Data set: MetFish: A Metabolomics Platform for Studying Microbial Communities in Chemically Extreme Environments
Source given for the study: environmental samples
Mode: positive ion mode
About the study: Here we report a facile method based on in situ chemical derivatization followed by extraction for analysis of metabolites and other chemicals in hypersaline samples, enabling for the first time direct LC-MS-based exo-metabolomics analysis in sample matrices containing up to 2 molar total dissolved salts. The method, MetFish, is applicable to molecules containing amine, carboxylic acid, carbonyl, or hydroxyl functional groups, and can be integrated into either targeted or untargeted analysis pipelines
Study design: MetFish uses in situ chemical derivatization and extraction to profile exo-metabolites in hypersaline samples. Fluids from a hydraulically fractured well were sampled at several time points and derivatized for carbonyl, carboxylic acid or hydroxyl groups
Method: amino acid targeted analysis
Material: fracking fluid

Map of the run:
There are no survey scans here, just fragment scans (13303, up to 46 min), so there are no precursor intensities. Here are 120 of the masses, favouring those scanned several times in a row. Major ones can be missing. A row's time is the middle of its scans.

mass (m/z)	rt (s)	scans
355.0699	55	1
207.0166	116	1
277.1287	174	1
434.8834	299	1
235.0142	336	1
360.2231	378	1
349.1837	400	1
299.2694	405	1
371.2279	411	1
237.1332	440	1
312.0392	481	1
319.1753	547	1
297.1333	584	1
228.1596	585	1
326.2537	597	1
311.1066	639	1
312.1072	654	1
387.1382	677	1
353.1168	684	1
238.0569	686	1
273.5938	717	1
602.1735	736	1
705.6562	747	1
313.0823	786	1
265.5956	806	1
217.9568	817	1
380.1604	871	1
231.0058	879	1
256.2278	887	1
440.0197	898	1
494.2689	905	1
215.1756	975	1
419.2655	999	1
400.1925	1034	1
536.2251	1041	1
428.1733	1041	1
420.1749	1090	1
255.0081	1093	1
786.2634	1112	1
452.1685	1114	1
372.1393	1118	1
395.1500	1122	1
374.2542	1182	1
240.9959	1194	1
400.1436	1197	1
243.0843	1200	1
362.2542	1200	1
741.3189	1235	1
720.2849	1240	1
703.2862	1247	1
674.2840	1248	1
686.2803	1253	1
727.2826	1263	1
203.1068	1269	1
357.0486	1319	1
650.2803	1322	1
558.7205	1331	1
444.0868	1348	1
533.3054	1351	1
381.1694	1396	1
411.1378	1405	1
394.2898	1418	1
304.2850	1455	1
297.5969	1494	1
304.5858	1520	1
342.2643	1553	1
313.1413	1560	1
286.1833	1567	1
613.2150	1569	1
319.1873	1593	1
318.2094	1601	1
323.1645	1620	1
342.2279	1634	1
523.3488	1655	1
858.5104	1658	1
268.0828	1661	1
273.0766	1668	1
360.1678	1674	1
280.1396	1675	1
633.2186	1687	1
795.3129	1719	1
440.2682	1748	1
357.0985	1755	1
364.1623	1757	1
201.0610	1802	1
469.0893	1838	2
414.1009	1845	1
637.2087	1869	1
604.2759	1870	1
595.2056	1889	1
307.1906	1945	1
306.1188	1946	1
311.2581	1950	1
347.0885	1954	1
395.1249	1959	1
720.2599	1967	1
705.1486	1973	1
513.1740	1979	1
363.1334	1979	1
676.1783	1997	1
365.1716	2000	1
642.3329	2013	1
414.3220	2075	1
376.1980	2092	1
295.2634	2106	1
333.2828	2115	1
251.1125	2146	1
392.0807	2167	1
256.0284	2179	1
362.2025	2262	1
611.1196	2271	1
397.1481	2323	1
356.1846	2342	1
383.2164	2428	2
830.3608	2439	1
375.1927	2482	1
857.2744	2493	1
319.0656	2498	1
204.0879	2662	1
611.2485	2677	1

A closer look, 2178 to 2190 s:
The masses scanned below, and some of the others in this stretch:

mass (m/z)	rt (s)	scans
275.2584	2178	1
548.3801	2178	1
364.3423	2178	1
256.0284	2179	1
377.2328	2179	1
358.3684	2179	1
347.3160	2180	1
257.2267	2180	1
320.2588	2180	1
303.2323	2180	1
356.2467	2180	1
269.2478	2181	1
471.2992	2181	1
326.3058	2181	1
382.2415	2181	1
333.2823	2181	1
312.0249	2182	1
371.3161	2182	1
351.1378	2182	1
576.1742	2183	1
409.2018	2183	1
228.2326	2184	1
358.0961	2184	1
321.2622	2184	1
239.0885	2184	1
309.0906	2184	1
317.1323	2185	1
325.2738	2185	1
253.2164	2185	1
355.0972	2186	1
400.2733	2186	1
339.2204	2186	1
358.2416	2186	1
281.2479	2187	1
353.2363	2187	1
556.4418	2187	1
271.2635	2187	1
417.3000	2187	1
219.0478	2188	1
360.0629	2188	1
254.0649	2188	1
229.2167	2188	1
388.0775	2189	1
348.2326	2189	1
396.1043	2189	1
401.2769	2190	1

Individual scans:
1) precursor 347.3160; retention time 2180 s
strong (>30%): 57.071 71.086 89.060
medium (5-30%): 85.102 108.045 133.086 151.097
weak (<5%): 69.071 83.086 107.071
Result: Tentatively 2-[2-(2-tetradecoxyethoxy)ethoxy]ethanol, CCCCCCCCCCCCCCOCCOCCOCCO or a related isomer (C20H42O4, [M+H]+). Likely class: Organooxygen compounds.
Annotated peaks:
  m/z 57.071 C4H9+
  m/z 69.071 C5H9+
  m/z 71.086 C5H11+
  m/z 83.086 C6H11+
  m/z 85.102 C6H13+
  m/z 107.071 C4H11O3+
  m/z 151.097 C6H15O4+
Ranked candidates for C20H42O4 [M+H]+:
  41% 2-[2-(2-tetradecoxyethoxy)ethoxy]ethanol, CCCCCCCCCCCCCCOCCOCCOCCO
  59% other

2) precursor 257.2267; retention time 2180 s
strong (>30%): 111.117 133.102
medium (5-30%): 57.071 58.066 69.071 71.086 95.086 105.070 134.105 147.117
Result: Ion formula C19H29+; adduct and structure open. This ion alone may not settle the call.
Annotated peaks:
  m/z 57.071 C4H9+
  m/z 69.071 C5H9+
  m/z 71.086 C5H11+
  m/z 95.086 C7H11+
  m/z 105.070 C8H9+
  m/z 111.117 C8H15+
  m/z 133.102 C10H13+
  m/z 147.117 C11H15+

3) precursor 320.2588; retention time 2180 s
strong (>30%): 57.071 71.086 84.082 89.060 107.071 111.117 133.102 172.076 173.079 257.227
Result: Ion formula C20H34NO2+; adduct and structure open.
Annotated peaks:
  m/z 57.071 C4H9+
  m/z 71.086 C5H11+
  m/z 111.117 C8H15+
  m/z 133.102 C10H13+
  m/z 257.227 C19H29+

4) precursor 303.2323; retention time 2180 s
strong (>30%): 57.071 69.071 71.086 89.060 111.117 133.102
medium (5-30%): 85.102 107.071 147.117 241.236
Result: C20H31O2+; most likely C20H30O2 as [M+H]+. No structure assigned.
Annotated peaks:
  m/z 57.071 C4H9+
  m/z 69.071 C5H9+
  m/z 71.086 C5H11+
  m/z 85.102 C6H13+
  m/z 111.117 C8H15+
  m/z 133.102 C10H13+
  m/z 147.117 C11H15+

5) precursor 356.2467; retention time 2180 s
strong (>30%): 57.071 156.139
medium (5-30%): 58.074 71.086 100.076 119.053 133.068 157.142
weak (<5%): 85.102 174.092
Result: Low-mass fragments fit 100.076 C5H10NO+, 71.086 C5H11+, 57.071 C4H9+. No formula scored well. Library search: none.

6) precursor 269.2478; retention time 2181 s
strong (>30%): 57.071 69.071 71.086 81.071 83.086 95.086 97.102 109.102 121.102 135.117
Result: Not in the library, but it fragments like FA 18:1 offset by -14.0157 = -CH2. (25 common, 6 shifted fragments) So [M+H]+ of C17H32O2. Probably one CH2 fewer (demethylated form or lower homolog); the site is not known. Treat the relationship as a lead only.
Annotated peaks:
  m/z 57.071 C4H9+
  m/z 69.071 C5H9+
  m/z 71.086 C5H11+
  m/z 81.071 C6H9+
  m/z 83.086 C6H11+
  m/z 95.086 C7H11+
  m/z 97.102 C7H13+
  m/z 109.102 C8H13+
  m/z 121.102 C9H13+
  m/z 135.117 C10H15+

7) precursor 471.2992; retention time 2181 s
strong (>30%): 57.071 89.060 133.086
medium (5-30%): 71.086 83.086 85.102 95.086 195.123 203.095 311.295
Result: C22H47O8S+; most likely C22H46O8S as [M+H]+. No structure assigned.
Annotated peaks:
  m/z 57.071 C4H9+
  m/z 71.086 C5H11+
  m/z 83.086 C6H11+
  m/z 85.102 C6H13+
  m/z 89.060 C4H9O2+
  m/z 95.086 C7H11+
  m/z 133.086 C6H13O3+
  m/z 311.295 C20H39O2+
Ranked candidates for C22H46O8S [M+H]+:
  29% CCCCCCCCCCCCCCOCCOCCOCCOCCOS(=O)(=O)O
  71% other

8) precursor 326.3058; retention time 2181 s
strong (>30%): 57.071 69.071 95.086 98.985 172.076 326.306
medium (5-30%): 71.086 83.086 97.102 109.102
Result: Ion formula C20H40NO2+; adduct and structure open.
Annotated peaks:
  m/z 57.071 C4H9+
  m/z 69.071 C5H9+
  m/z 71.086 C5H11+
  m/z 83.086 C6H11+
  m/z 95.086 C7H11+
  m/z 97.102 C7H13+
  m/z 109.102 C8H13+
  m/z 326.306 precursor

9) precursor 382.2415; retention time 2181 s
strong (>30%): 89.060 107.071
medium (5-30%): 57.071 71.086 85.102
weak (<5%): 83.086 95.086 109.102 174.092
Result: Best formula C21H35NO3S as [M+H]+; not identified further.
Annotated peaks:
  m/z 57.071 C4H9+
  m/z 71.086 C5H11+
  m/z 85.102 C6H13+
  m/z 107.071 C4H11O3+

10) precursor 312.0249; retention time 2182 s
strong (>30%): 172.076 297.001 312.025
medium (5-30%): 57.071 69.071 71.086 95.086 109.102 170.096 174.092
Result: Low-mass fragments fit 109.102 C8H13+, 95.086 C7H11+, 71.086 C5H11+, 69.071 C5H9+, 57.071 C4H9+. Candidate ion formulas, none certain: C17H11ClNOS+ 0.33. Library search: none.

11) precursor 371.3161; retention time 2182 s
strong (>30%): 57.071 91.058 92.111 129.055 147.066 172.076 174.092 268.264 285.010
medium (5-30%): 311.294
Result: C22H43O4+; most likely C22H42O4 as [M+H]+. No structure assigned. Much of the strong signal is not assigned to this ion.

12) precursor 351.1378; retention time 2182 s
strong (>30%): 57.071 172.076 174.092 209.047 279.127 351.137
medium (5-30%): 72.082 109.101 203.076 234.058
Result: Low-mass fragments fit 109.101 C8H13+, 72.082 C4H10N+, 57.071 C4H9+. No formula scored well. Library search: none.

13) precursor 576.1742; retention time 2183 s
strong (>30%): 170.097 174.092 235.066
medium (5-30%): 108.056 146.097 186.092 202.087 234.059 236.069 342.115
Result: Low-mass fragments fit 146.097 C10H12N+, 108.056 C5H6N3+. No formula scored well. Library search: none.

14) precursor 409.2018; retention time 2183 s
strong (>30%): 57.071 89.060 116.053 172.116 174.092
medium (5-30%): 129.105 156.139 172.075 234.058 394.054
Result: Low-mass fragments fit 89.060 C4H9O2+, 57.071 C4H9+. Possible markers: 89.060 (polyethylene glycol unit). No formula scored well. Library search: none.

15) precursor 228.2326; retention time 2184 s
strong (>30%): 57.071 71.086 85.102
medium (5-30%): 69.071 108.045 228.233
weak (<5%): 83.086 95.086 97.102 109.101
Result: Ion formula C14H30NO+; adduct and structure open.
Annotated peaks:
  m/z 57.071 C4H9+
  m/z 69.071 C5H9+
  m/z 71.086 C5H11+
  m/z 83.086 C6H11+
  m/z 85.102 C6H13+
  m/z 95.086 C7H11+
  m/z 109.101 C8H13+
  m/z 228.233 precursor

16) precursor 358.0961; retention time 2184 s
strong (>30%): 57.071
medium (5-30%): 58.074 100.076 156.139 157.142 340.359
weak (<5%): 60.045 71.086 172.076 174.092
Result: Candidate ion formulas, none certain: C15H20NO7S+ 0.69. If C15H20NO7S+: fragments: 172.076 C11H10NO+, 100.076 C5H10NO+, 71.086 C5H11+, 60.045 C2H6NO+, 57.071 C4H9+. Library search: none.

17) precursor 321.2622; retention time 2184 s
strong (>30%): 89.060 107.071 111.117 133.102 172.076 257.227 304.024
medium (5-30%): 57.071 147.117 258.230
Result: Ion formula C20H34NO2+; adduct and structure open. The selected precursor is its M+1 isotope peak.

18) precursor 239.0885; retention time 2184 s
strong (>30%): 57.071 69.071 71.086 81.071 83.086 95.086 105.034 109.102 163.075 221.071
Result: Low-mass fragments fit 109.102 C8H13+, 95.086 C7H11+, 83.086 C6H11+, 81.071 C6H9+, 71.086 C5H11+, 69.071 C5H9+, 57.071 C4H9+. No formula scored well. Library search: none.

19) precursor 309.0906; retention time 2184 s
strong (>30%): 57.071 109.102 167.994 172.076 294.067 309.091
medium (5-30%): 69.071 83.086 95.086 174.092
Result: Low-mass fragments fit 109.102 C8H13+, 95.086 C7H11+, 83.086 C6H11+, 69.071 C5H9+, 57.071 C4H9+. No formula scored well. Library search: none.

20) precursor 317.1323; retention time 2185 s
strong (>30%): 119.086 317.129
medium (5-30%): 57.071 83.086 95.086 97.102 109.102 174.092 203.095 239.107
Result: Candidate ion formulas, none certain: C17H21N2O2S+ 0.79. The first would be C17H20N2O2S as [M+H]+. If C17H21N2O2S+: assigned ions: 239.107 C16H15O2+, 119.086 C9H11+, 109.102 C8H13+, 97.102 C7H13+, 95.086 C7H11+, 83.086 C6H11+, 57.071 C4H9+. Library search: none.

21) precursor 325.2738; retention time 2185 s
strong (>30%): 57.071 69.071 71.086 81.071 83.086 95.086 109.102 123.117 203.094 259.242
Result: C20H37O3+; most likely C20H36O3 as [M+H]+. No structure assigned.
Annotated peaks:
  m/z 57.071 C4H9+
  m/z 69.071 C5H9+
  m/z 71.086 C5H11+
  m/z 81.071 C6H9+
  m/z 83.086 C6H11+
  m/z 95.086 C7H11+
  m/z 109.102 C8H13+
  m/z 123.117 C9H15+

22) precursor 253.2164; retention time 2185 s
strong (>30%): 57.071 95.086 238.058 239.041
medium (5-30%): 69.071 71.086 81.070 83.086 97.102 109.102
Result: Ion formula C16H29O2+; adduct and structure open.
Annotated peaks:
  m/z 57.071 C4H9+
  m/z 69.071 C5H9+
  m/z 71.086 C5H11+
  m/z 81.070 C6H9+
  m/z 83.086 C6H11+
  m/z 95.086 C7H11+
  m/z 97.102 C7H13+
  m/z 109.102 C8H13+

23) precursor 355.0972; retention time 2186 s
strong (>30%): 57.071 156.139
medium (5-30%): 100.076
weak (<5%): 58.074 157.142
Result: Low-mass fragments fit 100.076 C5H10NO+, 57.071 C4H9+. Candidate ion formulas, none certain: C15H19N2O6S+ 0.11. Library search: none.

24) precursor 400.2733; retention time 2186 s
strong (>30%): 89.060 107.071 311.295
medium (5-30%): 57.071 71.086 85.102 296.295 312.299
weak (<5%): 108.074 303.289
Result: Low-mass fragments fit 107.071 C4H11O3+, 89.060 C4H9O2+, 85.102 C6H13+, 71.086 C5H11+, 57.071 C4H9+. Possible markers: 89.060 (polyethylene glycol unit). No formula scored well. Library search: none.

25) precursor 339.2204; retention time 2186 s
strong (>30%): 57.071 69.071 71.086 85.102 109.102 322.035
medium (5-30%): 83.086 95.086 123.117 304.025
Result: Low-mass fragments fit 123.117 C9H15+, 109.102 C8H13+, 95.086 C7H11+, 85.102 C6H13+, 83.086 C6H11+, 71.086 C5H11+, 69.071 C5H9+, 57.071 C4H9+. No formula scored well. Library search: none.

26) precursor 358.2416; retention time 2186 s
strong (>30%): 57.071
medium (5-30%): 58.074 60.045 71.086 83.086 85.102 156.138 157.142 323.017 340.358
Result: Candidate ion formulas, none certain: C19H36NO3S+ 0.72. The first would be C19H35NO3S as [M+H]+. If C19H36NO3S+: fragment formulas: 156.138 C9H18NO+, 85.102 C6H13+, 83.086 C6H11+, 71.086 C5H11+, 60.045 C2H6NO+, 57.071 C4H9+. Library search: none.

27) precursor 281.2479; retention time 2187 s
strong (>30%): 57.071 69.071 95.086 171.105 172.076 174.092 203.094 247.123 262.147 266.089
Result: Ion formula C18H33O2+; adduct and structure open.

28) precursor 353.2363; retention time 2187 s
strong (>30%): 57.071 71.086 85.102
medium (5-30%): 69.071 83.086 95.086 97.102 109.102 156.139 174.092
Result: Low-mass fragments fit 109.102 C8H13+, 97.102 C7H13+, 95.086 C7H11+, 85.102 C6H13+, 83.086 C6H11+, 71.086 C5H11+, 69.071 C5H9+, 57.071 C4H9+. No formula scored well. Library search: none.

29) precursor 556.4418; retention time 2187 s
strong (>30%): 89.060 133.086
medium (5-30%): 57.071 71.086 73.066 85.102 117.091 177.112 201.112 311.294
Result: Tentatively Octaethylene glycol monododecyl ether, CCCCCCCCCCCCOCCOCCOCCOCCOCCOCCOCCOCCO or a related isomer (C28H58O9, [M+NH4]+).
Annotated peaks:
  m/z 57.071 C4H9+
  m/z 71.086 C5H11+
  m/z 73.066 C4H9O+
  m/z 85.102 C6H13+
  m/z 89.060 C4H9O2+
  m/z 117.091 C6H13O2+
  m/z 133.086 C6H13O3+
  m/z 177.112 C8H17O4+
Ranked candidates for C28H58O9 [M+NH4]+:
  42% Octaethylene glycol monododecyl ether, CCCCCCCCCCCCOCCOCCOCCOCCOCCOCCOCCOCCO
  58% other

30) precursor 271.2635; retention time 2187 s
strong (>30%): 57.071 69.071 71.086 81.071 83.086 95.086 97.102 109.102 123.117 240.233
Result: Low-mass fragments fit 97.102 C7H13+, 83.086 C6H11+, 71.086 C5H11+, 69.071 C5H9+, 57.071 C4H9+. No formula scored well. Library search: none.

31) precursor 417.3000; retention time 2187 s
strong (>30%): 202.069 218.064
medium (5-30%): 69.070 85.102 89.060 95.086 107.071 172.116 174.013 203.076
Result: Low-mass fragments fit 107.071 C4H11O3+, 95.086 C7H11+, 89.060 C4H9O2+, 85.102 C6H13+, 69.070 C5H9+. No formula scored well. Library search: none.

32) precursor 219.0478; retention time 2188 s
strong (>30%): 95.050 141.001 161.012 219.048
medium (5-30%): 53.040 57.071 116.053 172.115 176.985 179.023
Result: Tentatively Diphenylsulfone, O=S(=O)(c1ccccc1)c1ccccc1 or a related isomer (C12H10O2S, [M+H]+).
Annotated peaks:
  m/z 53.040 C4H5+
  m/z 95.050 C6H7O+
  m/z 141.001 C6H5O2S+
  m/z 219.048 precursor
Ranked candidates for C12H10O2S [M+H]+:
  20% Diphenylsulfone, O=S(=O)(c1ccccc1)c1ccccc1
  80% other

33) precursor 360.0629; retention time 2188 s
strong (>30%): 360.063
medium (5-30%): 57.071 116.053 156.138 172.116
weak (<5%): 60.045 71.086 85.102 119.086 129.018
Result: Low-mass fragments fit 119.086 C9H11+, 85.102 C6H13+, 71.086 C5H11+, 60.045 C2H6NO+, 57.071 C4H9+. No formula scored well. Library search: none.

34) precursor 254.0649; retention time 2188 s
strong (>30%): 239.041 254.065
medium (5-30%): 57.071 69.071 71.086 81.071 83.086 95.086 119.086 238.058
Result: Low-mass fragments fit 95.086 C7H11+, 81.071 C6H9+, 71.086 C5H11+, 69.071 C5H9+, 57.071 C4H9+. No formula scored well. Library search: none.

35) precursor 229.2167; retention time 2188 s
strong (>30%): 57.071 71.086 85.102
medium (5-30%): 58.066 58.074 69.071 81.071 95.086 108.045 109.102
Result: Tentatively Myristic acid, CCCCCCCCCCCCCC(=O)O or a related isomer (C14H28O2, [M+H]+). Likely class: Fatty Acyls.
Annotated peaks:
  m/z 57.071 C4H9+
  m/z 69.071 C5H9+
  m/z 71.086 C5H11+
  m/z 81.071 C6H9+
  m/z 85.102 C6H13+
  m/z 95.086 C7H11+
  m/z 109.102 C8H13+
Ranked candidates for C14H28O2 [M+H]+:
  14% Myristic acid, CCCCCCCCCCCCCC(=O)O
  86% other

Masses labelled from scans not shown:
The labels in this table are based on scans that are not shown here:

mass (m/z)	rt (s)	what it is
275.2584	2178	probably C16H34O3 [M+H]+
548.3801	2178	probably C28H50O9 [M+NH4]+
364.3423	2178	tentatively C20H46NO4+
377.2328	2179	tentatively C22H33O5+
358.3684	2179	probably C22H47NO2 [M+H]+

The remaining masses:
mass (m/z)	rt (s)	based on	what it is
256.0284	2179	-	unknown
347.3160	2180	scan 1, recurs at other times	tentatively 2-[2-(2-tetradecoxyethoxy)ethoxy]ethanol or an isomer, C20H42O4 [M+H]+, usually a lab contaminant (perhaps background, or a peak's tail)
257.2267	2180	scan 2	probably C19H29+
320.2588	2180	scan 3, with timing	probably [M+NH4]+ of the molecule that gives 303.2323 (C20H30O2)
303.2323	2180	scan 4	probably C20H30O2 [M+H]+
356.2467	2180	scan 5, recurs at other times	unknown (perhaps background, or a peak's tail)
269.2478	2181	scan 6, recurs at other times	probably C17H32O2 [M+H]+ (perhaps background, or a peak's tail)
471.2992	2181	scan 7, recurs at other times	probably C22H46O8S [M+H]+ (perhaps background, or a peak's tail)
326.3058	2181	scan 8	C20H40NO2+
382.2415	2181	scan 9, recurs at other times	probably C21H35NO3S [M+H]+ (perhaps background, or a peak's tail)
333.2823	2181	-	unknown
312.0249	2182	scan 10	unknown
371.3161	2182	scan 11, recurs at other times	probably C22H42O4 [M+H]+ (the spectrum may be mixed) (perhaps background, or a peak's tail)
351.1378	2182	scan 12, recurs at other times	unknown (perhaps background, or a peak's tail)
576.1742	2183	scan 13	unknown
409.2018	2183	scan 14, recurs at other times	unknown (perhaps background, or a peak's tail)
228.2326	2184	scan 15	C14H30NO+
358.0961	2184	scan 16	unknown
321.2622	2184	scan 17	perhaps an isotope peak of C20H34NO2+
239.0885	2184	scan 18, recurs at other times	unknown (perhaps background, or a peak's tail)
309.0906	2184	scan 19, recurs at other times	unknown (perhaps background, or a peak's tail)
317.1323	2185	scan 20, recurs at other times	unknown (perhaps background, or a peak's tail)
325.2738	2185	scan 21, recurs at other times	probably C20H36O3 [M+H]+ (perhaps background, or a peak's tail)
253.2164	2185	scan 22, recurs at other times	C16H29O2+ (perhaps background, or a peak's tail)
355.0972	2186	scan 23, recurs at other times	unknown (perhaps background, or a peak's tail)
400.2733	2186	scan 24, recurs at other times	unknown (perhaps background, or a peak's tail)
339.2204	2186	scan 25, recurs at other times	unknown (perhaps background, or a peak's tail)
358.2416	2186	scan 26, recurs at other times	unknown (perhaps background, or a peak's tail)
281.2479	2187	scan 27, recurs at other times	probably C18H33O2+ (perhaps background, or a peak's tail)
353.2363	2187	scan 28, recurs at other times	unknown (perhaps background, or a peak's tail)
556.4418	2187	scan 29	tentatively Octaethylene glycol monododecyl ether or an isomer, C28H58O9 [M+NH4]+, usually a lab contaminant
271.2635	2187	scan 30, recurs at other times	unknown (perhaps background, or a peak's tail)
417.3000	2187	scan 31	unknown
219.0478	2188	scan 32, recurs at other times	tentatively Diphenylsulfone or an isomer, C12H10O2S [M+H]+, usually a lab contaminant (perhaps background, or a peak's tail)
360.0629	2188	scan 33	unknown
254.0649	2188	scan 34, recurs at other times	unknown (perhaps background, or a peak's tail)
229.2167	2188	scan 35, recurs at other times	tentatively Myristic acid or an isomer, C14H28O2 [M+H]+ (perhaps background, or a peak's tail)
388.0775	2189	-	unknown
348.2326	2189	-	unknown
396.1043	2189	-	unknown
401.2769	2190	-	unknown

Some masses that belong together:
- At 2180 s, 2 masses probably come from one molecule, C20H30O2: 303.2323 [M+H]+ and 320.2588 [M+NH4]+.